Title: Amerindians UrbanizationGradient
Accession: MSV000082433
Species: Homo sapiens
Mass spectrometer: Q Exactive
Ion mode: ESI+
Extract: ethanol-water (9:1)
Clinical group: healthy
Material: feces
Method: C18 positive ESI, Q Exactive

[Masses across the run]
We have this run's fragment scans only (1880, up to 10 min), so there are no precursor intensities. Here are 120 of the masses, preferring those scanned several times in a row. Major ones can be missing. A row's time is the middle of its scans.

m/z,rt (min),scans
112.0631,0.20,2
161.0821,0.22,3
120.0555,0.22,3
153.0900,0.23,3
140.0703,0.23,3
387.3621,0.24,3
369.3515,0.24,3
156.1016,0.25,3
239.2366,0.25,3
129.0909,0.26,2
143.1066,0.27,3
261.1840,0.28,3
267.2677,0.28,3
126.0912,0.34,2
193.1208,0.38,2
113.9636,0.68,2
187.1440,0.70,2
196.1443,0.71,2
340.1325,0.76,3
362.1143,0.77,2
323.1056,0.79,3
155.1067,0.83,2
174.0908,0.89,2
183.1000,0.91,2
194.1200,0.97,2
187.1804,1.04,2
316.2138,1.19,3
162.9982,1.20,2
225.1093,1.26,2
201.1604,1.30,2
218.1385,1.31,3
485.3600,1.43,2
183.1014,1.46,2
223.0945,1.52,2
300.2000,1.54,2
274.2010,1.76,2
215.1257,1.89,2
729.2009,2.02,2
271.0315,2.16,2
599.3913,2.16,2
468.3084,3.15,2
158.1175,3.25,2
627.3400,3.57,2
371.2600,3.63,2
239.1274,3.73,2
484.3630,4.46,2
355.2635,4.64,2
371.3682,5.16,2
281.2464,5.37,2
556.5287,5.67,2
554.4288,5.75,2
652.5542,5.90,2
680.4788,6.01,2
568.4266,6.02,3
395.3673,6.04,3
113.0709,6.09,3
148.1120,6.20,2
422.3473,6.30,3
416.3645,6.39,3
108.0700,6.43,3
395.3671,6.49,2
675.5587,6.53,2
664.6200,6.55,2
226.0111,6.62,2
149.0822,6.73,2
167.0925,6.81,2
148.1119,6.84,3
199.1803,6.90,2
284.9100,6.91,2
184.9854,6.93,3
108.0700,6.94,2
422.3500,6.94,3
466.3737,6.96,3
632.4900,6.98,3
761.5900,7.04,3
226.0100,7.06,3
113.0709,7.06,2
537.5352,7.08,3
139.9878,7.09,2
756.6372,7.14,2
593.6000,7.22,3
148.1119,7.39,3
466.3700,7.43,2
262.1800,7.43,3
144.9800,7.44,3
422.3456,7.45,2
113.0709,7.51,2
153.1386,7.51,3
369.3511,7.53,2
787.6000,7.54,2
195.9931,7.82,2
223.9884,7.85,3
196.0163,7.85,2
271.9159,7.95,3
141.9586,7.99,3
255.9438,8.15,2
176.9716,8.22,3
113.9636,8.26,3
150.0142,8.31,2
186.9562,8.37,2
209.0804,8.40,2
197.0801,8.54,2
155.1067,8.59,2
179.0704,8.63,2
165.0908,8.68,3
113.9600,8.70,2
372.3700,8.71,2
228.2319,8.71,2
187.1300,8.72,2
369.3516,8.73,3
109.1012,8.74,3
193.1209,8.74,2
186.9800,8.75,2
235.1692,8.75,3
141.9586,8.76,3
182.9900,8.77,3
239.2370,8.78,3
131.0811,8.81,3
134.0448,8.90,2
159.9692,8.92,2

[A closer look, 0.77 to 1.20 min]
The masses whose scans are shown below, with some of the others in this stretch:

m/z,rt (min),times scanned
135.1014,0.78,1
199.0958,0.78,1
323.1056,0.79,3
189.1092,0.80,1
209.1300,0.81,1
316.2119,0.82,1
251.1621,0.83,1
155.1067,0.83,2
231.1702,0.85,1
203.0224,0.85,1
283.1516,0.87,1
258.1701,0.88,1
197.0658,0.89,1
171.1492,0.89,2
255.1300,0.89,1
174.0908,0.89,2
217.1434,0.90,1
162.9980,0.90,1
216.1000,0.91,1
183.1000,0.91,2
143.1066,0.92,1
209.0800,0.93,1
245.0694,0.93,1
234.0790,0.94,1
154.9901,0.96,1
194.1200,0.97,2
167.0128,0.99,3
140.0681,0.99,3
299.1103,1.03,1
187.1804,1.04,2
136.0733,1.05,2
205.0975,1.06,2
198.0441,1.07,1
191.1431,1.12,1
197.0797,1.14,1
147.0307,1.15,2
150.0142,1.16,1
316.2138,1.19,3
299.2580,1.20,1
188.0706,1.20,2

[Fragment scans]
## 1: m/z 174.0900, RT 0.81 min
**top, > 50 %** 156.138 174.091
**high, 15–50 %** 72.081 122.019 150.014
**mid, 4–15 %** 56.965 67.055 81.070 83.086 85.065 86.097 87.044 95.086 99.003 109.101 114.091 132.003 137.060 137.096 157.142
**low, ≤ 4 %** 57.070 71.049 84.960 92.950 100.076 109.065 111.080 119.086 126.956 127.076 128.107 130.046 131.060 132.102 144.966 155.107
Small ions: 109.101 C8H13+, 95.086 C7H11+, 86.097 C5H12N+, 85.065 C5H9O+, 83.086 C6H11+, 81.070 C6H9+, 72.081 C4H10N+, 67.055 C5H7+, 57.070 C4H9+. Often a marker: 86.097 (leucine or isoleucine immonium); isomers are possible. No formula scored well. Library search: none.

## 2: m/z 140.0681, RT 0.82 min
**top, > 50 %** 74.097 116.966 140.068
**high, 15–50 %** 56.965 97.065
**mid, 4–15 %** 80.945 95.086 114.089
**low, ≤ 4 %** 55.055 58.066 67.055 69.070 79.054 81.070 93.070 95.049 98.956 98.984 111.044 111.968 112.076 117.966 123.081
The ion is C5H11NNaO2+. This ion alone may not settle the call. Much of the strong signal is not assigned to this ion.

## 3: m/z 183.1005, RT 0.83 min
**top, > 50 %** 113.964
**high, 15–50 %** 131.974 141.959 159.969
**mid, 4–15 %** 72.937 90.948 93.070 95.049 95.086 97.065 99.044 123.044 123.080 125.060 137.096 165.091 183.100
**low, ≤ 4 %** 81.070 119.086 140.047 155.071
Ion formula probably C10H15O3+. This scan alone may not settle the call. Much of the strong signal is not assigned to this ion.

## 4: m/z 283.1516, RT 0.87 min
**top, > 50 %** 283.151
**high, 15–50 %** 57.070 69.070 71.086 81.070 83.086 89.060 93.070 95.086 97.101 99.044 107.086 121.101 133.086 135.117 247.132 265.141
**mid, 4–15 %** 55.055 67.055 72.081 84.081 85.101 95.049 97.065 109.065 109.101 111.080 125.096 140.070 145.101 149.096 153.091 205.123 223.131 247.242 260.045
Losses from the precursor: H2O to 265.141, C2H4O2 to 223.131. Small ions: 145.101 C11H13+, 121.101 C9H13+, 109.101 C8H13+, 107.086 C8H11+, 97.101 C7H13+, 97.065 C6H9O+, 95.086 C7H11+, 93.070 C7H9+, 89.060 C4H9O2+, 85.101 C6H13+, 84.081 C5H10N+, 83.086 C6H11+, 81.070 C6H9+, 72.081 C4H10N+, 71.086 C5H11+, 69.070 C5H9+, 67.055 C5H7+, 57.070 C4H9+, 55.055 C4H7+. Often a marker: 89.060 (polyethylene glycol unit), 84.081 (lysine or pipecolate immonium); isomers are possible. No formula scored well. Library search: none.

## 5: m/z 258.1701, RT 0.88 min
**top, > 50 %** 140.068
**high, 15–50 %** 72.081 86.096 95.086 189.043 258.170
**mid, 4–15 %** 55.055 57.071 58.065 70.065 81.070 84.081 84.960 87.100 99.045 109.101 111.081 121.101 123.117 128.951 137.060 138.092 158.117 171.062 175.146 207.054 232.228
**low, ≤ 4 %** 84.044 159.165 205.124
Ion formula probably C13H24NO4+.

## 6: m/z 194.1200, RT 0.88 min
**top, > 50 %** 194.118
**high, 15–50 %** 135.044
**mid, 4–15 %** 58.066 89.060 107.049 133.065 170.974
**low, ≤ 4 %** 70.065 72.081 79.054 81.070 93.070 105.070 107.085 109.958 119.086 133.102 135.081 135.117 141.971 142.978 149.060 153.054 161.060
Likely formula C11H15NO2 ([M+H]+, ion C11H16NO2+). Confidence 0.79.
Possible structures for C11H15NO2 [M+H]+ (probability):
Butyl 4-aminobenzoate, CCCCOC(=O)c1ccc(N)cc1 0.20
pentyl pyridine-4-carboxylate, CCCCCOC(=O)c1ccncc1 0.04
none of these 0.76
Assigned peaks:
194.118 C11H16NO2+ (precursor)
149.060 C9H9O2+ loss of C2H7N
135.117 C10H15+ loss of CHNO2
135.081 C9H11O+ loss of C2H5NO
135.044 C8H7O2+ loss of C3H9N
133.102 C10H13+ loss of CH3NO2
133.065 C9H9O+ loss of C2H7NO
119.086 C9H11+ loss of C2H5NO2
107.085 C8H11+ loss of C3H5NO2
107.049 C7H7O+ loss of C4H9NO
105.070 C8H9+ loss of C3H7NO2
93.070 C7H9+
81.070 C6H9+
79.054 C6H7+
72.081 C4H10N+
70.065 C4H8N+
58.066 C3H8N+

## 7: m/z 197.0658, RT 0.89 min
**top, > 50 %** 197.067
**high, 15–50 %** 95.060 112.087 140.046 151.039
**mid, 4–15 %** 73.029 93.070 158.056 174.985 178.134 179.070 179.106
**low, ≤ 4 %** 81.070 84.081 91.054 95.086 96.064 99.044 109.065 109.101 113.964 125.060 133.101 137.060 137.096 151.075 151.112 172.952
Likely formula C7H8N4O3 ([M+H]+, ion C7H9N4O3+). This scan alone may not settle the call. Confidence 0.91.
Possible structures for C7H8N4O3 [M+H]+ (probability):
1,7-dimethyluric acid, Cn1c(=O)[nH]c2[nH]c(=O)n(C)c2c1=O 0.14
none of these 0.86
Assigned peaks:
197.067 C7H9N4O3+ (precursor)
158.056 C5H8N3O3+ loss of C2HN
140.046 C5H6N3O2+ loss of C2H3NO
95.060 C5H7N2+
73.029 C3H5O2+

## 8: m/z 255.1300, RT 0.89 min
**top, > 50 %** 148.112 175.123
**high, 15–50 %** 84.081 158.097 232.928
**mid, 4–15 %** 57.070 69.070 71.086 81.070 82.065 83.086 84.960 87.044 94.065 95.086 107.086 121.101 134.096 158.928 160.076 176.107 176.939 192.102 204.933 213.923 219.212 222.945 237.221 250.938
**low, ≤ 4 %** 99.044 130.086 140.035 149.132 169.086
Ion formula probably C10H20N2NaO4+. The call may need more than this one scan. Much of the strong signal is not assigned to this ion.

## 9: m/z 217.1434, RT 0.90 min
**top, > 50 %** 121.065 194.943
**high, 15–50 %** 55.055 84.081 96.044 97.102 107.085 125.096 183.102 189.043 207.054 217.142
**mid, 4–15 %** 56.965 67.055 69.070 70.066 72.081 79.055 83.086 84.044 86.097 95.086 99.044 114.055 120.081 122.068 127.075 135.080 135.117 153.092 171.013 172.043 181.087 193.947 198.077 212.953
Small ions: 127.075 C7H11O2+, 125.096 C8H13O+, 120.081 C8H10N+, 99.044 C5H7O2+, 97.102 C7H13+, 95.086 C7H11+, 86.097 C5H12N+, 84.081 C5H10N+, 83.086 C6H11+, 72.081 C4H10N+, 70.066 C4H8N+, 69.070 C5H9+, 67.055 C5H7+, 55.055 C4H7+. Often a marker: 84.081 (lysine or pipecolate immonium); isomers are possible. No formula scored well. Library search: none.

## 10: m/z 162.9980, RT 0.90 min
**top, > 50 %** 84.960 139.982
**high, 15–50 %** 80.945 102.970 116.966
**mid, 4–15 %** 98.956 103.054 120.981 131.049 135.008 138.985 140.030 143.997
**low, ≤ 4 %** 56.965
Reads as inorganic or metal-containing ion. This scan alone may not settle the call. Confidence 0.78.

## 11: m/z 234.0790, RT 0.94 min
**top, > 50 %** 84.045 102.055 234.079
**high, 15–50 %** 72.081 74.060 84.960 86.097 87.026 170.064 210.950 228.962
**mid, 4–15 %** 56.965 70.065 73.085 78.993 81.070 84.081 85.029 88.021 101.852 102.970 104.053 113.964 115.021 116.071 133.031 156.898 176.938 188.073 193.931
The ion is C9H16NO4S+. Confidence 0.98. Class: Carboxylic acids and derivatives.
Assigned peaks:
234.079 C9H16NO4S+ (precursor)
188.073 C8H14NO2S+ loss of CH2O2
170.064 C8H12NOS+ loss of CH2O2 + H2O
133.031 C5H9O2S+
116.071 C5H10NO2+
115.021 C5H7OS+
113.964 C3NO2S+
104.053 C4H10NS+
102.055 C4H8NO2+
88.021 C3H6NS+
87.026 C4H7S+
86.097 C5H12N+
85.029 C4H5O2+
84.081 C5H10N+
84.045 C4H6NO+
81.070 C6H9+
74.060 C3H8NO+
72.081 C4H10N+
70.065 C4H8N+

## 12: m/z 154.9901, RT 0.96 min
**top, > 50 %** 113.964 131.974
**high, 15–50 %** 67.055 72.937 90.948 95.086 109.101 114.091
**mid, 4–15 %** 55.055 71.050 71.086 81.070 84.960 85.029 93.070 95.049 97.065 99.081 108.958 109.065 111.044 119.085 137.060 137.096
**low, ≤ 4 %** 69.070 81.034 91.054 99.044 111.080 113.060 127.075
Reads as iron adduct ion (FeC4H7N2O+). Confidence 0.95.

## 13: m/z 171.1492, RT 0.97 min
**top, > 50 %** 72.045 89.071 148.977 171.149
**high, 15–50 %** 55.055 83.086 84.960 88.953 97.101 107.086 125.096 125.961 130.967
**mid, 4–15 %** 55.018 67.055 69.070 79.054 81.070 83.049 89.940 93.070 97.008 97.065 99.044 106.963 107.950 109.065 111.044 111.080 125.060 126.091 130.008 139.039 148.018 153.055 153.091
Likely formula C9H18N2O ([M+H]+, ion C9H19N2O+). Confidence 0.87.
Possible structures for C9H18N2O [M+H]+ (probability):
3-Cyclohexyl-1,1-dimethylurea, CN(C)C(=O)NC1CCCCC1 0.11
none of these 0.89
Assigned peaks:
171.149 C9H19N2O+ (precursor)
126.091 C7H12NO+ loss of C2H7N
125.096 C8H13O+ loss of CH6N2
111.080 C7H11O+ loss of C2H8N2
107.086 C8H11+
97.101 C7H13+ loss of C2H6N2O
97.065 C6H9O+ loss of C3H10N2
93.070 C7H9+
89.071 C3H9N2O+ loss of C6H10
83.086 C6H11+ loss of C3H8N2O
83.049 C5H7O+ loss of C4H12N2
81.070 C6H9+ loss of C3H10N2O
79.054 C6H7+
72.045 C3H6NO+ loss of C6H13N
69.070 C5H9+
67.055 C5H7+
55.055 C4H7+
55.018 C3H3O+

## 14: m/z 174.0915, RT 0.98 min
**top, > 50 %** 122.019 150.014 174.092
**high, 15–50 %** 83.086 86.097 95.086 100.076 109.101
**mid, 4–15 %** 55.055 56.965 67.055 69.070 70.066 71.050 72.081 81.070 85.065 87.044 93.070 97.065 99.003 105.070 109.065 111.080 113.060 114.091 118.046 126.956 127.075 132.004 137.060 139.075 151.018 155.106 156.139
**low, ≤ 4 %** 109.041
Ion formula probably C11H12NO+. This scan alone may not settle the call.

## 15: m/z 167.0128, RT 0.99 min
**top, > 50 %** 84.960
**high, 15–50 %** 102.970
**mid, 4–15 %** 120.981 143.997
Reads as inorganic or metal-containing ion. Confidence 0.80.

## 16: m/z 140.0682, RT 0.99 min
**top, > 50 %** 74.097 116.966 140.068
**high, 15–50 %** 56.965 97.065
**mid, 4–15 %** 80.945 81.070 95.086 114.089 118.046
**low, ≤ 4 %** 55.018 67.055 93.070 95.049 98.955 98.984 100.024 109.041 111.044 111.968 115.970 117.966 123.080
Ion formula probably C5H11NNaO2+. The call may need more than this one scan. Much of the strong signal is not assigned to this ion.

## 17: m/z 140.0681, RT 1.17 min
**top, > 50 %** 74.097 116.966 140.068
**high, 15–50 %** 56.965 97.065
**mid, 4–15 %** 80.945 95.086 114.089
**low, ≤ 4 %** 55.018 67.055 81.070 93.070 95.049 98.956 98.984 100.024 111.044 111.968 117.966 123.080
Ion formula probably C5H11NNaO2+. The call may need more than this one scan. Much of the strong signal is not assigned to this ion.

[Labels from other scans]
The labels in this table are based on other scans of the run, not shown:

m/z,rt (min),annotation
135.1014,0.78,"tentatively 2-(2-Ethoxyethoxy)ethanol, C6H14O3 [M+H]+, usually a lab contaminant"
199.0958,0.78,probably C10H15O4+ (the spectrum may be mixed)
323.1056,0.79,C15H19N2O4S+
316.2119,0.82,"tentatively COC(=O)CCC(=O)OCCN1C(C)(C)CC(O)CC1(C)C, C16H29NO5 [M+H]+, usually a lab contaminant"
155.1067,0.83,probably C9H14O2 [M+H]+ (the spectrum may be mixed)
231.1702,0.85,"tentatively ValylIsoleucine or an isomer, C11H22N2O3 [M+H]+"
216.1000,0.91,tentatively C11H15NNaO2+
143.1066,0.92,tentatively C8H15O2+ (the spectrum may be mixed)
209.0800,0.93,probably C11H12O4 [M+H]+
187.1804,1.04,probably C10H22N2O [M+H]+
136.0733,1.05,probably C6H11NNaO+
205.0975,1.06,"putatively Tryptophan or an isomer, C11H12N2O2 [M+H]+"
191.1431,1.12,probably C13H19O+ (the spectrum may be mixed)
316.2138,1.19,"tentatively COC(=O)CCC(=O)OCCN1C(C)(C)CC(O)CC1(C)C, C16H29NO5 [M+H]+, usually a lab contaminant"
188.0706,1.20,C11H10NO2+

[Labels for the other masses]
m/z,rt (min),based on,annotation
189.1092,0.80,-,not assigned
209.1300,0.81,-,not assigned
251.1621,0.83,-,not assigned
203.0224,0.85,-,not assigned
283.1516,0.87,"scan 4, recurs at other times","not assigned (perhaps background, or a peak's tail)"
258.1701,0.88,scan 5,tentatively C13H24NO4+
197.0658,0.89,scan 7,probably C7H8N4O3 [M+H]+
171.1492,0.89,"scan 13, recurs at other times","probably C9H18N2O [M+H]+ (perhaps background, or a peak's tail)"
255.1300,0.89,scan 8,tentatively C10H20N2NaO4+ (the spectrum may be mixed)
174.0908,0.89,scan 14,tentatively C11H12NO+
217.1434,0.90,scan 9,not assigned
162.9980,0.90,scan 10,probably an inorganic or metal-containing ion
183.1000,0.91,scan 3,tentatively C10H15O3+ (the spectrum may be mixed)
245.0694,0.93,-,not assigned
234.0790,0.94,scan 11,C9H16NO4S+
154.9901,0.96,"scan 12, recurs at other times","probably an iron adduct ion (perhaps background, or a peak's tail)"
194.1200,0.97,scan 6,probably C11H15NO2 [M+H]+
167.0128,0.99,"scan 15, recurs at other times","probably an inorganic or metal-containing ion (perhaps background, or a peak's tail)"
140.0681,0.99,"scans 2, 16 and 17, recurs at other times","probably C5H11NNaO2+ (the spectrum may be mixed) (perhaps background, or a peak's tail)"
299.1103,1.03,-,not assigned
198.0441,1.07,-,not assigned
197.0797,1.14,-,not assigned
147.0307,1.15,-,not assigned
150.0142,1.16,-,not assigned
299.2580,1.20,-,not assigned